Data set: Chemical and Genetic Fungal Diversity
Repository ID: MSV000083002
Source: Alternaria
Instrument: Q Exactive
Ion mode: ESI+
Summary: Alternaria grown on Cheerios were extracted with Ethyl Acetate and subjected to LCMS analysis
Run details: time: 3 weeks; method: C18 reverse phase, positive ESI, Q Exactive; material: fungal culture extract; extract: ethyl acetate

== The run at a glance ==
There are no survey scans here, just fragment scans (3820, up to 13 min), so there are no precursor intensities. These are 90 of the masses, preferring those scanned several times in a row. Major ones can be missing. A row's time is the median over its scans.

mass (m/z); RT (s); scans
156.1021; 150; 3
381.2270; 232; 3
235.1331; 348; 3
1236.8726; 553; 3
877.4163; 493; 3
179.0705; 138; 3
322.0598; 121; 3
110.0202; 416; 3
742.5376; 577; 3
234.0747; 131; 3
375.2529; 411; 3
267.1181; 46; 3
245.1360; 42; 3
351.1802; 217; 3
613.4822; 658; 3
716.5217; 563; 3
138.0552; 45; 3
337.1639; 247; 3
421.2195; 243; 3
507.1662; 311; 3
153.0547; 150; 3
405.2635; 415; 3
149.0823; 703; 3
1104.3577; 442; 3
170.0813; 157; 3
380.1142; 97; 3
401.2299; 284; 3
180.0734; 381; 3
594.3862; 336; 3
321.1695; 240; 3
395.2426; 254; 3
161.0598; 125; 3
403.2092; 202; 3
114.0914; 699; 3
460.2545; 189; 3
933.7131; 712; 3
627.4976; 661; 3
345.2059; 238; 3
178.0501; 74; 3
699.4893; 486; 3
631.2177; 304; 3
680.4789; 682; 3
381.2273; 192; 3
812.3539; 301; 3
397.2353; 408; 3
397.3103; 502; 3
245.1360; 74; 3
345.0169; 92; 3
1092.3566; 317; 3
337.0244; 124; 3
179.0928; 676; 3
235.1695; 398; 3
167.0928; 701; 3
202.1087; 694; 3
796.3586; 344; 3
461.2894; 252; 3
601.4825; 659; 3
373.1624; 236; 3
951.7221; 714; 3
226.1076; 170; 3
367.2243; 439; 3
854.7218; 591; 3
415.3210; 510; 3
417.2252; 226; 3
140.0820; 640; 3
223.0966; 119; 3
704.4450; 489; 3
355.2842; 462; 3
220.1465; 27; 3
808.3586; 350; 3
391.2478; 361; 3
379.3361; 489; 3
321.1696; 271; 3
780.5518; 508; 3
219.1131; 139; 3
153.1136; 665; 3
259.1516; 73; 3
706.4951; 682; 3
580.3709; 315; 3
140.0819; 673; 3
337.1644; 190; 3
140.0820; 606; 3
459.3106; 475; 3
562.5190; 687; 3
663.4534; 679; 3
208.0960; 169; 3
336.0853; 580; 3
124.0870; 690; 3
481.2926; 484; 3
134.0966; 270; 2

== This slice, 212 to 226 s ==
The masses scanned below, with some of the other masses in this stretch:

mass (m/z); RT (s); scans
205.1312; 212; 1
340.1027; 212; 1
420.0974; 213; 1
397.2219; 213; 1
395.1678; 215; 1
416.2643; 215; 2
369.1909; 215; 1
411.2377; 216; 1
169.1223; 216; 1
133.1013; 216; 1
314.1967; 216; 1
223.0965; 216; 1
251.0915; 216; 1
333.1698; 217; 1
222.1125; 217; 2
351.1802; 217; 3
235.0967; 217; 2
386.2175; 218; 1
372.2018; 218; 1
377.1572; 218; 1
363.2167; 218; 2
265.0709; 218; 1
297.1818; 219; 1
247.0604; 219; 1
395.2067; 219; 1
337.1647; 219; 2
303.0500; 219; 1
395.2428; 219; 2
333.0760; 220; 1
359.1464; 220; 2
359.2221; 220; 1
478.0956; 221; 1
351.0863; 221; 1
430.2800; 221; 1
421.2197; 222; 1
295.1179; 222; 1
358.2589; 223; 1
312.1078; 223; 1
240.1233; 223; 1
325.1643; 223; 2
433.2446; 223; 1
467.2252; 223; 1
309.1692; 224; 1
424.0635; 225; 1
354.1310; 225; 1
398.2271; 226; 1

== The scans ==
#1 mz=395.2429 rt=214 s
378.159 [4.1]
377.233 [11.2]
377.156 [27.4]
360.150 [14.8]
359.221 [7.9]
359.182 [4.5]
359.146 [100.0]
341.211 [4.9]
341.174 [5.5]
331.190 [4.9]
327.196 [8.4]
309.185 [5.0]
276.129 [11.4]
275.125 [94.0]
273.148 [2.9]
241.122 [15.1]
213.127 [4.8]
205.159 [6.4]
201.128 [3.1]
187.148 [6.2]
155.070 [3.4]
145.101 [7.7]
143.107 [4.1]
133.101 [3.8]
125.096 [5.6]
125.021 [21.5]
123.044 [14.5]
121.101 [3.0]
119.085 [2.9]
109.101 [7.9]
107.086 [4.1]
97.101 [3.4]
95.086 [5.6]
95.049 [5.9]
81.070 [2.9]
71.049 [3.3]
The ion is C22H35O6+. This scan alone may not settle the call. Some main peaks are unassigned, so the spectrum may be mixed.

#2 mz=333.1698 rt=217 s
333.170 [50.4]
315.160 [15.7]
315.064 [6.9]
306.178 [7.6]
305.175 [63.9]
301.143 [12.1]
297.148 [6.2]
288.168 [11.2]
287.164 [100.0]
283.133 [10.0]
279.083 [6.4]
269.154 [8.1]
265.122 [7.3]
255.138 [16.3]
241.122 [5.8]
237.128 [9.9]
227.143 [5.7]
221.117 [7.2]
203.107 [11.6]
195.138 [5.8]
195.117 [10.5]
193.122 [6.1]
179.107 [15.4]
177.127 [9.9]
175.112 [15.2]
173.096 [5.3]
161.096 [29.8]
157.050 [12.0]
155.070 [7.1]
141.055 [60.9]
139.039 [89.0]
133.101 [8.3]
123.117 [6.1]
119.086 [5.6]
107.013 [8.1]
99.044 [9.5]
The ion is C19H25O5+.
Assigned peaks:
  99.044 C5H7O2+
  119.086 C9H11+
  123.117 C9H15+
  133.101 C10H13+
  139.039 C7H7O3+
  141.055 C7H9O3+
  155.070 C8H11O3+
  157.050 C7H9O4+
  161.096 C11H13O+
  173.096 C12H13O+
  175.112 C12H15O+
  177.127 C12H17O+
  179.107 C11H15O2+
  193.122 C12H17O2+
  195.117 C15H15+
  195.138 C12H19O2+
  203.107 C13H15O2+
  221.117 C13H17O3+
  227.143 C16H19O+
  237.128 C17H17O+
  241.122 C16H17O2+ loss of C3H8O3
  255.138 C17H19O2+ loss of C2H6O3
  265.122 C18H17O2+
  269.154 C18H21O2+ loss of CH2O2 + H2O
  283.133 C18H19O3+
  287.164 C18H23O3+ loss of CH2O2
  297.148 C19H21O3+ loss of 2 H2O
  301.143 C18H21O4+ loss of CH4O
  305.175 C18H25O4+ loss of CO
  315.160 C19H23O4+ loss of H2O
  333.170 precursor

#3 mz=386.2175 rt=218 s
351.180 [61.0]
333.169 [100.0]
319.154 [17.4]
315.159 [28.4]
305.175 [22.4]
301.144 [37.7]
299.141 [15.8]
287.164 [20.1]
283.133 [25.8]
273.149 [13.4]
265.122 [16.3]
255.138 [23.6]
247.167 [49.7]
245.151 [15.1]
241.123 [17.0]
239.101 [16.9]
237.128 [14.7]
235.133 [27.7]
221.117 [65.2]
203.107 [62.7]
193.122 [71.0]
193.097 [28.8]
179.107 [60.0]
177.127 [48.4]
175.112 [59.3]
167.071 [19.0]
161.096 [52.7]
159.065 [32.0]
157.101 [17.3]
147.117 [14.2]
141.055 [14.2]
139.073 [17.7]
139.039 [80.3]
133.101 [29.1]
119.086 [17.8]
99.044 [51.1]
Ion C19H32NO7+, likely [M+NH4]+ of C19H28O7; structure open.
Assigned peaks:
  99.044 C5H7O2+
  119.086 C9H11+
  133.101 C10H13+
  139.039 C7H7O3+
  141.055 C7H9O3+
  147.117 C11H15+
  157.101 C12H13+
  159.065 C7H11O4+
  161.096 C11H13O+
  167.071 C9H11O3+
  175.112 C12H15O+
  177.127 C12H17O+
  179.107 C11H15O2+
  193.122 C12H17O2+
  203.107 C13H15O2+
  221.117 C13H17O3+
  235.133 C14H19O3+
  237.128 C17H17O+
  241.123 C16H17O2+
  255.138 C17H19O2+
  273.149 C17H21O3+
  283.133 C18H19O3+
  287.164 C18H23O3+
  301.144 C18H21O4+
  305.175 C18H25O4+
  315.159 C19H23O4+
  319.154 C18H23O5+
  333.169 C19H25O5+ loss of 2 H2O + NH3
  351.180 C19H27O6+ loss of H2O + NH3

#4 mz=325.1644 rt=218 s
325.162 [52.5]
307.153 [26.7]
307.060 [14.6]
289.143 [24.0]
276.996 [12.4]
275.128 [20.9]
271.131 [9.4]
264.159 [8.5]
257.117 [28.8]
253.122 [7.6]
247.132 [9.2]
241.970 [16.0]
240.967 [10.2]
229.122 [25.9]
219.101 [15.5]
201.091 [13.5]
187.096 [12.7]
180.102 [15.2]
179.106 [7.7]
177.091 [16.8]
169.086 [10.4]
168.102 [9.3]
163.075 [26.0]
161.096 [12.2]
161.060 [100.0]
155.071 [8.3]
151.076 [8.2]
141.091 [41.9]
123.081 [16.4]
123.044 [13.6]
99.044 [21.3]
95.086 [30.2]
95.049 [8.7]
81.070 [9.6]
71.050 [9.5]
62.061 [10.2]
Losses from the precursor: H2O to 307.153, 2 H2O to 289.143. By mass alone: 155.071 C8H11O3+, 141.091 C8H13O2+, 123.081 C8H11O+, 123.044 C7H7O2+, 99.044 C5H7O2+, 95.086 C7H11+, 95.049 C6H7O+, 81.070 C6H9+. Formula: undetermined. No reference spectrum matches.

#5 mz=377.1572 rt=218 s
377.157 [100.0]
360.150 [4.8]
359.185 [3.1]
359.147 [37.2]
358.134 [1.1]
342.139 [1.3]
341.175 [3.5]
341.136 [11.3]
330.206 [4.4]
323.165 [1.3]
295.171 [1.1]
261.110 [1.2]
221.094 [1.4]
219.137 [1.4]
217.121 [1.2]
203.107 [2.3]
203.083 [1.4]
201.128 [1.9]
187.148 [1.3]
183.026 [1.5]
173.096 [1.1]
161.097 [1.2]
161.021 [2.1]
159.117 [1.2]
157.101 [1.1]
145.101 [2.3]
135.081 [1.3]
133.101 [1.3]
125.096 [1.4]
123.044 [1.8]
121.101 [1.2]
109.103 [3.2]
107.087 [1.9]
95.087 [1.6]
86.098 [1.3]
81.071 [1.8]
Ion C18H26NaO7+, likely [M+Na]+ of C18H26O7; structure open.
Assigned peaks:
  123.044 C7H7O2+
  145.101 C11H13+
  161.021 C7H6NaO3+
  183.026 C6H8NaO5+
  201.128 C14H17O+
  203.107 C13H15O2+
  359.147 C18H24NaO6+ loss of H2O
  377.157 precursor

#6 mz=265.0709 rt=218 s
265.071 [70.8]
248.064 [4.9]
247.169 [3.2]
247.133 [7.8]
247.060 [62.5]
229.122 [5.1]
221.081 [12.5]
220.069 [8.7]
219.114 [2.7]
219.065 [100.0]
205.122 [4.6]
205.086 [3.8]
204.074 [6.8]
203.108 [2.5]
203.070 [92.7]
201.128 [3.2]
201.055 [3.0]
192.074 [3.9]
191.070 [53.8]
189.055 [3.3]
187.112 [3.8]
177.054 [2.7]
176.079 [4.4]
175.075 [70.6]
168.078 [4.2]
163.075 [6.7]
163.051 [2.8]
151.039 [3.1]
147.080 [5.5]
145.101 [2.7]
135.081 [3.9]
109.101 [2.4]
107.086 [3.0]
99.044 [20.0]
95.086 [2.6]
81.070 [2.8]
Ion C13H13O6+, likely [M+H]+ of C13H12O6; structure open.
Possible structures for C13H12O6 [M+H]+ (probability):
  COc1cc(O)c2c(c1)C1OC(=O)CC1(C)OC2=O, p=26%
  none of these, p=74%
Assigned peaks:
  99.044 C5H7O2+
  147.080 C10H11O+
  163.075 C10H11O2+
  175.075 C11H11O2+ loss of C2H2O4
  191.070 C11H11O3+ loss of C2H2O3
  203.070 C12H11O3+ loss of CH2O3
  219.065 C12H11O4+ loss of CH2O2
  221.081 C12H13O4+ loss of CO2
  247.060 C13H11O5+ loss of H2O
  265.071 precursor

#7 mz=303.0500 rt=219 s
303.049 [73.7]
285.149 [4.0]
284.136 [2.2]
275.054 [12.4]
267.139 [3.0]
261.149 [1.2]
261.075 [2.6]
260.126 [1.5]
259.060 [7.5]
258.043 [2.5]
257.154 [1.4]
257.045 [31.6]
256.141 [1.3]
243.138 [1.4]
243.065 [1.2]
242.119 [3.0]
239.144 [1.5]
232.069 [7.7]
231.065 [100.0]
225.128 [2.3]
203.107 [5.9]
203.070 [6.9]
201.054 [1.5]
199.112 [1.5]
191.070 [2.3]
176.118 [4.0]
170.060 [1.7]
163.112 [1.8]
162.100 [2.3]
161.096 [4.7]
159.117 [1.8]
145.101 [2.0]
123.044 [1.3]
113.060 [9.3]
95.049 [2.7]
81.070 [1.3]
The ion is C15H11O7+.
Assigned peaks:
  203.070 C12H11O3+ loss of C3O4
  231.065 C13H11O4+ loss of C2O3
  257.045 C14H9O5+ loss of CH2O2
  259.060 C14H11O5+ loss of CO2
  275.054 C14H11O6+ loss of CO
  303.049 precursor

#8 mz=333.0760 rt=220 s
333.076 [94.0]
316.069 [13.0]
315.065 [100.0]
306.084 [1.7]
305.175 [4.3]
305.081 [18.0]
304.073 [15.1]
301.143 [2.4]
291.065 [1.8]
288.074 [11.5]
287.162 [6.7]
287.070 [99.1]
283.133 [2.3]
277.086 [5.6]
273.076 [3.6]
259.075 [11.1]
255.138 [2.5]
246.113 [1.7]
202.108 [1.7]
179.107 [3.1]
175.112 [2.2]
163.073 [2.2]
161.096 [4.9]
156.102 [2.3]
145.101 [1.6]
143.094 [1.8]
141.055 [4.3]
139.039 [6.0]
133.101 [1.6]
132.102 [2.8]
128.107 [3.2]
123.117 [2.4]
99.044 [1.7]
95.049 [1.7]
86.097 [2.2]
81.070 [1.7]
The ion is C20H13O5+.
Assigned peaks:
  259.075 C18H11O2+ loss of C2H2O3
  277.086 C18H13O3+ loss of C2O2
  287.070 C19H11O3+ loss of CH2O2
  304.073 C19H12O4+•
  305.081 C19H13O4+ loss of CO
  315.065 C20H11O4+ loss of H2O
  333.076 precursor

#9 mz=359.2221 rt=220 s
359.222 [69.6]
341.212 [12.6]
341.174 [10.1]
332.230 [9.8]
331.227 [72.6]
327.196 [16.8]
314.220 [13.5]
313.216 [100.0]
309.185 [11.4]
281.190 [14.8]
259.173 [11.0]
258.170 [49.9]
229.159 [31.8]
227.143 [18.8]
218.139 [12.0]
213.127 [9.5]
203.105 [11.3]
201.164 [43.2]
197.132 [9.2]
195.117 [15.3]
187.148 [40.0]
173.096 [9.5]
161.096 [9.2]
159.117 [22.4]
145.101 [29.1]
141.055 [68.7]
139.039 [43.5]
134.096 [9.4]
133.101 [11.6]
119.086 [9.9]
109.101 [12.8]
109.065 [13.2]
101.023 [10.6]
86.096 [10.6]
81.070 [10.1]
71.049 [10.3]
The ion is best explained as C22H31O4+.
Assigned peaks:
  71.049 C4H7O+
  81.070 C6H9+
  101.023 C4H5O3+
  109.065 C7H9O+
  109.101 C8H13+
  119.086 C9H11+
  133.101 C10H13+
  139.039 C7H7O3+
  141.055 C7H9O3+
  145.101 C11H13+
  159.117 C12H15+
  161.096 C11H13O+
  173.096 C12H13O+
  187.148 C14H19+
  195.117 C15H15+
  197.132 C15H17+
  201.164 C15H21+
  213.127 C15H17O+
  227.143 C16H19O+
  229.159 C16H21O+
  281.190 C20H25O+ loss of C2H6O3
  309.185 C21H25O2+
  313.216 C21H29O2+ loss of CH2O2
  327.196 C21H27O3+ loss of CH4O
  331.227 C21H31O3+ loss of CO
  341.212 C22H29O3+ loss of H2O
  359.222 precursor

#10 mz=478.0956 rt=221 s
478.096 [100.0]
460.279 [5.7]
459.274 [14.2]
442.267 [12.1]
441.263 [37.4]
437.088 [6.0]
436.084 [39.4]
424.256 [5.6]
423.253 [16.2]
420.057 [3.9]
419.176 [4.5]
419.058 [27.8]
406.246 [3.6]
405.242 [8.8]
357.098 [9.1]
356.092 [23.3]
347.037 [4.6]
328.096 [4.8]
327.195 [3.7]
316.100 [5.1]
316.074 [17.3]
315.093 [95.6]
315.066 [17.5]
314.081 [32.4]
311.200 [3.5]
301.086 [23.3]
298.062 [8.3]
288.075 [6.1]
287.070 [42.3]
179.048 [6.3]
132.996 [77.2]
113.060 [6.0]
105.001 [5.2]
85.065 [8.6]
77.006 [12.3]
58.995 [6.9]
Losses from the precursor: C2H2O to 436.084. Tentative formulas, best first: C25H20NO7S+ 0.54. The first would be C25H19NO7S as [M+H]+. Assuming C25H20NO7S+: fragments: 436.084 C23H18NO6S+, 419.058 C23H15O6S+, 356.092 C22H14NO4+, 347.037 C20H11O4S+, 328.096 C21H14NO3+, 315.066 C20H11O4+, 314.081 C20H12NO3+, 301.086 C20H13O3+, 287.070 C19H11O3+, 179.048 C13H7O+, 132.996 C4H5O3S+, 113.060 C6H9O2+, 105.001 C3H5O2S+, 85.065 C5H9O+, 77.006 C2H5OS+, 58.995 C2H3S+. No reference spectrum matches.

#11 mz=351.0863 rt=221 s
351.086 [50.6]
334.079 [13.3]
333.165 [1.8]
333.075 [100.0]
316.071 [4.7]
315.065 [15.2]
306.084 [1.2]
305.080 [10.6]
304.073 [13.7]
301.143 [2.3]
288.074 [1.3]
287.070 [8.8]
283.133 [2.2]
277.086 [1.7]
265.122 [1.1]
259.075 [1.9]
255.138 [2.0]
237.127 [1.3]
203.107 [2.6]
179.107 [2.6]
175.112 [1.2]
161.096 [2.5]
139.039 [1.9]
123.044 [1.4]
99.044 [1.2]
Ion C20H15O6+, likely [M+H]+ of C20H14O6; structure open.
Possible structures for C20H14O6 [M+H]+ (probability):
  Stemphyltoxin II, O=C1CCC2(O)c3c(ccc(O)c31)-c1ccc(O)c3c1C2C1OC1C3=O, p=10%
  O=C1C=Cc2c3c4c(c(O)ccc4c4ccc(O)c1c24)C(O)C(O)C3O, p=9%
  Alteichin, O=C1CC(O)C2c3c(ccc(O)c31)-c1ccc(O)c3c1C2(O)C=CC3=O, p=4%
  none of these, p=77%
Assigned peaks:
  287.070 C19H11O3+ loss of CH2O2 + H2O
  304.073 C19H12O4+•
  305.080 C19H13O4+ loss of CH2O2
  315.065 C20H11O4+ loss of 2 H2O
  333.075 C20H13O5+ loss of H2O
  351.086 precursor

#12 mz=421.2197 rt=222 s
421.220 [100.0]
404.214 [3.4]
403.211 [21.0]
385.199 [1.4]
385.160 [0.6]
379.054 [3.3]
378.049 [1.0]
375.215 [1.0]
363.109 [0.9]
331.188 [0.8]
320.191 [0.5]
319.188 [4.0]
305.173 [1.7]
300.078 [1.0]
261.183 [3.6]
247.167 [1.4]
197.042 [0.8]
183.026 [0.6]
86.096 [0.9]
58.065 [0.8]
Ion C21H34NaO7+, likely [M+Na]+ of C21H34O7; structure open.

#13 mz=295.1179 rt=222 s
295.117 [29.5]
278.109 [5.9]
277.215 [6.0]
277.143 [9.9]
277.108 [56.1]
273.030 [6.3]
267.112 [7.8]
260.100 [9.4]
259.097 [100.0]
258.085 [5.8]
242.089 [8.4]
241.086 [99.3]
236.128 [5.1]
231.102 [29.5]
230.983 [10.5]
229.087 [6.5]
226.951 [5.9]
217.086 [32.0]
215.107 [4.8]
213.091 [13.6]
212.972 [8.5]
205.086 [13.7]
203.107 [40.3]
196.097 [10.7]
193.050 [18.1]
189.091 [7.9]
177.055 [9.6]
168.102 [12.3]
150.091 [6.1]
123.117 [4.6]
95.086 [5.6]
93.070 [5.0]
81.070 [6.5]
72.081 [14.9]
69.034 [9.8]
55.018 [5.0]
Ion C15H19O6+, likely [M+H]+ of C15H18O6; structure open.
Possible structures for C15H18O6 [M+H]+ (probability):
  COc1cc(O)c2c(c1)C1CC(O)C(O)CC1(C)OC2=O, p=29%
  Scytalol A, COc1cc(O)c2c(c1)C(O)C1CC(C)(O)OCC1C2=O, p=3%
  none of these, p=68%
Assigned peaks:
  55.018 C3H3O+
  69.034 C4H5O+
  81.070 C6H9+
  93.070 C7H9+
  95.086 C7H11+
  123.117 C9H15+
  177.055 C10H9O3+
  189.091 C12H13O2+
  193.050 C10H9O4+
  203.107 C13H15O2+ loss of C2H4O4
  205.086 C12H13O3+ loss of C3H6O3
  213.091 C14H13O2+
  215.107 C14H15O2+ loss of CH4O4
  217.086 C13H13O3+ loss of C2H6O3
  229.087 C14H13O3+
  231.102 C14H15O3+ loss of CH2O2 + H2O
  241.086 C15H13O3+ loss of 3 H2O
  259.097 C15H15O4+ loss of 2 H2O
  277.108 C15H17O5+ loss of H2O
  295.117 precursor

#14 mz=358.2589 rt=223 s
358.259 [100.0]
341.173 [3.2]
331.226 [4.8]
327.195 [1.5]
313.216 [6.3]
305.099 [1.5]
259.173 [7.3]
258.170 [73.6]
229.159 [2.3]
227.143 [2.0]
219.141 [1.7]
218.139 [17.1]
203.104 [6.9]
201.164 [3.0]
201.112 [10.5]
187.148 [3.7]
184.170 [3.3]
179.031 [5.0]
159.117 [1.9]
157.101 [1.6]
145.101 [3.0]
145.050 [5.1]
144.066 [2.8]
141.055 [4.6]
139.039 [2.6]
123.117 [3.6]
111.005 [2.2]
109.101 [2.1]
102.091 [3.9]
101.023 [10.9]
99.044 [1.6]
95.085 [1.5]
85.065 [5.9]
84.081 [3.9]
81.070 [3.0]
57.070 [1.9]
Ion C19H36NO5+, likely [M+H]+ of C19H35NO5; structure open.
Possible structures for C19H35NO5 [M+H]+ (probability):
  CCCCOC(=O)CCC(=O)OCCN1C(C)(C)CC(O)CC1(C)C (in silico), p=20%
  CC(C)COC(=O)CCC(=O)OCCN1C(C)(C)CC(O)CC1(C)C (in silico), p=3%
  none of these, p=77%
Assigned peaks:
  81.070 C6H9+
  84.081 C5H10N+
  85.065 C5H9O+
  101.023 C4H5O3+
  102.091 C5H12NO+
  123.117 C9H15+
  141.055 C7H9O3+
  145.050 C6H9O4+
  145.101 C11H13+
  184.170 C11H22NO+
  187.148 C14H19+
  201.112 C10H17O4+
  218.139 C10H20NO4+
  258.170 C13H24NO4+
  358.259 precursor

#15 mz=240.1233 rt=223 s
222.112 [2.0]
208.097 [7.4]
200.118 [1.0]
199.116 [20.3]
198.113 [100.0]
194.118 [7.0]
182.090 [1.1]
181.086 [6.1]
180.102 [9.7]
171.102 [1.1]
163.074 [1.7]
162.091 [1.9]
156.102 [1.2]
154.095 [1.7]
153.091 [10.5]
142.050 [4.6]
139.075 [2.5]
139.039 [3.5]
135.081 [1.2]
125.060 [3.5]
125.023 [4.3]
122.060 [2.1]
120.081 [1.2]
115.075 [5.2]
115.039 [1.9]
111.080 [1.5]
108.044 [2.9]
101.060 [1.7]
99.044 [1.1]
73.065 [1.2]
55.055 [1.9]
Ion C12H18NO4+, likely [M+H]+ of C12H17NO4; structure open.
Assigned peaks:
  115.075 C6H11O2+
  125.023 C6H5O3+
  142.050 C6H8NO3+ loss of C6H10O
  153.091 C9H13O2+ loss of C3H5NO2
  180.102 C10H14NO2+ loss of C2H4O2
  181.086 C10H13O3+ loss of C2H5NO
  194.118 C11H16NO2+ loss of CH2O2
  198.113 C10H16NO3+ loss of C2H2O
  208.097 C11H14NO3+ loss of CH4O

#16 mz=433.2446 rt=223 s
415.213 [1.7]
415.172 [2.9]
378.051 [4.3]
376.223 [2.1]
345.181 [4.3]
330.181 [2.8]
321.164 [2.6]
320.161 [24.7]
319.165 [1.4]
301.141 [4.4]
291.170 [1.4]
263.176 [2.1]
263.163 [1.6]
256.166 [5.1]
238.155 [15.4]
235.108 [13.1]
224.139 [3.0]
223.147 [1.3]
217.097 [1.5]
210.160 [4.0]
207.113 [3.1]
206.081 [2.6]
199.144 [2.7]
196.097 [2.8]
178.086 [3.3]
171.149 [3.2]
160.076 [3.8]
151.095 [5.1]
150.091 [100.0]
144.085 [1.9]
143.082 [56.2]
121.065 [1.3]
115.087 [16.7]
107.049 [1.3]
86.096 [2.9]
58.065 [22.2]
Ion C22H33N4O5+, likely [M+H]+ of C22H32N4O5; structure open. Class: Carboxylic acids and derivatives.
Possible structures for C22H32N4O5 [M+H]+ (probability):
  CC(C)CC1NC(=O)C(C)N(C)C(=O)CNC(=O)C(C(O)c2ccccc2)N(C)C1=O, p=6%
  CC(C)CC1NC(=O)C(C)N(C)C(=O)CNC(=O)C(Cc2ccc(O)cc2)N(C)C1=O (in silico), p=4%
  none of these, p=90%
Assigned peaks:
  58.065 C3H8N+
  115.087 C5H11N2O+
  143.082 C6H11N2O2+
  150.091 C9H12NO+
  235.108 C12H15N2O3+
  238.155 C12H20N3O2+
  256.166 C12H22N3O3+
  320.161 C16H22N3O4+
  345.181 C19H25N2O4+ loss of C3H8N2O

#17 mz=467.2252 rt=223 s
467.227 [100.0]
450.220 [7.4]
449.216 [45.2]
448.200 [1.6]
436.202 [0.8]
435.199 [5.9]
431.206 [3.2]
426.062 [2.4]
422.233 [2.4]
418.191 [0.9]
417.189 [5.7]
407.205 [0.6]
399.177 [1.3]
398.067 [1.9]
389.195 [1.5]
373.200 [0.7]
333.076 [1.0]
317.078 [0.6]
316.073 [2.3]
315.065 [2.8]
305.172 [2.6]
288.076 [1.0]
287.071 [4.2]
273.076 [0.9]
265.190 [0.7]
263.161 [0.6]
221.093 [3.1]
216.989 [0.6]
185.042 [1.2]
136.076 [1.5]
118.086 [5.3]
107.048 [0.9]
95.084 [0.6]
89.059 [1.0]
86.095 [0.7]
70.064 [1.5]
Ion C22H36NaO9+, likely [M+Na]+ of C22H36O9; structure open.
Assigned peaks:
  305.172 C16H26NaO4+
  435.199 C21H32NaO8+ loss of CH4O
  449.216 C22H34NaO8+ loss of H2O
  467.227 precursor

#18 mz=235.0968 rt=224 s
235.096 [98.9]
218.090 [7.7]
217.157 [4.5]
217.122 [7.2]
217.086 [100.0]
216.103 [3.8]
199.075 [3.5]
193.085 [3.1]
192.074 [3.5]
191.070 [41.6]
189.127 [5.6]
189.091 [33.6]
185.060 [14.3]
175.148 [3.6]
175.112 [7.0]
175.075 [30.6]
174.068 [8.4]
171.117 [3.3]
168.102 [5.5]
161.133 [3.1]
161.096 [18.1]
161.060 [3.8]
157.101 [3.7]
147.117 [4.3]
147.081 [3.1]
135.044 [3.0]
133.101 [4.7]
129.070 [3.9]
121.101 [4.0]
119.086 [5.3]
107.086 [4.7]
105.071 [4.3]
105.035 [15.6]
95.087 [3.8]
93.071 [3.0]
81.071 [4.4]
Ion C13H15O4+, likely [M+H]+ of C13H14O4; structure open.
Assigned peaks:
  107.086 C8H11+
  119.086 C9H11+
  133.101 C10H13+
  147.117 C11H15+ loss of C2O4
  161.096 C11H13O+ loss of C2H2O3
  175.075 C11H11O2+ loss of C2H4O2
  185.060 C12H9O2+
  189.091 C12H13O2+ loss of CH2O2
  191.070 C11H11O3+ loss of C2H4O
  217.086 C13H13O3+ loss of H2O
  235.096 precursor

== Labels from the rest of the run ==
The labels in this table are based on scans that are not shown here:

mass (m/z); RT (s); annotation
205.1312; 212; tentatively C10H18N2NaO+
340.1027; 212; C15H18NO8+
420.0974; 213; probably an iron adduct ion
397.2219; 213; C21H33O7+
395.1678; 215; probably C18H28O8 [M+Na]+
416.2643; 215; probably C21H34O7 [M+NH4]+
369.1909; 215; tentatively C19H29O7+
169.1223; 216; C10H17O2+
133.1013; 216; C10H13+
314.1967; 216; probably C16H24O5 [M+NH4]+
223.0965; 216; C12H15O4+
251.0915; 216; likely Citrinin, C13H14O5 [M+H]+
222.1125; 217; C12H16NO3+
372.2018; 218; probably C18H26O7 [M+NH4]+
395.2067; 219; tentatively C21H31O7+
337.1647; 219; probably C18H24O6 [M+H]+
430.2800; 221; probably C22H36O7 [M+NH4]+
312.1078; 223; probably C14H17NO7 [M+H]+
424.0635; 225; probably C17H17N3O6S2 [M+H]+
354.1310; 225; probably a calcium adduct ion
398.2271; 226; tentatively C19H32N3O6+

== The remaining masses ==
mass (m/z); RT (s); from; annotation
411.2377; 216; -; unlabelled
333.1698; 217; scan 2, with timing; probably [M+H-2H2O]+ of the molecule that gives 386.2175 (C19H28O7)
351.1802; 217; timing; probably [M+H-H2O]+ of the molecule that gives 386.2175 (C19H28O7)
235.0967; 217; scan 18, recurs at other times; probably C13H14O4 [M+H]+ (perhaps background, or a peak's tail)
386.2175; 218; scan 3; probably C19H28O7 [M+NH4]+
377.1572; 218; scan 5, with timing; probably [M+Na]+ of the molecule that gives 372.2018 (C18H26O7)
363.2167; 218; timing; probably [M+H-2H2O]+ of the molecule that gives 416.2643 (C21H34O7)
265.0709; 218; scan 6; probably C13H12O6 [M+H]+
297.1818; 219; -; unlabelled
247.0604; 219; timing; probably [M+H-H2O]+ of the molecule that gives 265.0709 (C13H12O6)
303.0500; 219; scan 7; C15H11O7+
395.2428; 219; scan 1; probably C22H35O6+ (the spectrum may be mixed)
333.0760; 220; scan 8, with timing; probably [M+H-H2O]+ of the molecule that gives 351.0863 (C20H14O6)
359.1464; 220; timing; probably [M+Na]+ of the molecule that gives 337.1647 (C18H24O6)
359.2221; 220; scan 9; C22H31O4+
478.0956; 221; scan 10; unlabelled
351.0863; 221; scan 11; probably C20H14O6 [M+H]+
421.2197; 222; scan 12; probably C21H34O7 [M+Na]+
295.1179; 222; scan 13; probably C15H18O6 [M+H]+
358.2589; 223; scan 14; probably C19H35NO5 [M+H]+
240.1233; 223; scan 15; probably C12H17NO4 [M+H]+
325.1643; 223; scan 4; unlabelled
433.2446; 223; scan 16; probably C22H32N4O5 [M+H]+
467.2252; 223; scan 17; probably C22H36O9 [M+Na]+
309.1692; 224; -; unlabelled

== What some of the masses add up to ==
- At 215 s, 2 masses probably come from one molecule, C21H34O7: 416.2643 [M+NH4]+ and 363.2167 [M+H-2H2O]+.
- At 218 s, 3 masses probably come from one molecule, C19H28O7: 386.2175 [M+NH4]+, 351.1802 [M+H-H2O]+ and 333.1698 [M+H-2H2O]+.
- At 218 s, 2 masses probably come from one molecule, C18H26O7: 372.2018 [M+NH4]+ and 377.1572 [M+Na]+.
- At 218 s, 2 masses probably come from one molecule, C13H12O6: 265.0709 [M+H]+ and 247.0604 [M+H-H2O]+.
- At 219 s, 2 masses probably come from one molecule, C18H24O6: 337.1647 [M+H]+ and 359.1464 [M+Na]+.
- At 221 s, 2 masses probably come from one molecule, C20H14O6: 351.0863 [M+H]+ and 333.0760 [M+H-H2O]+.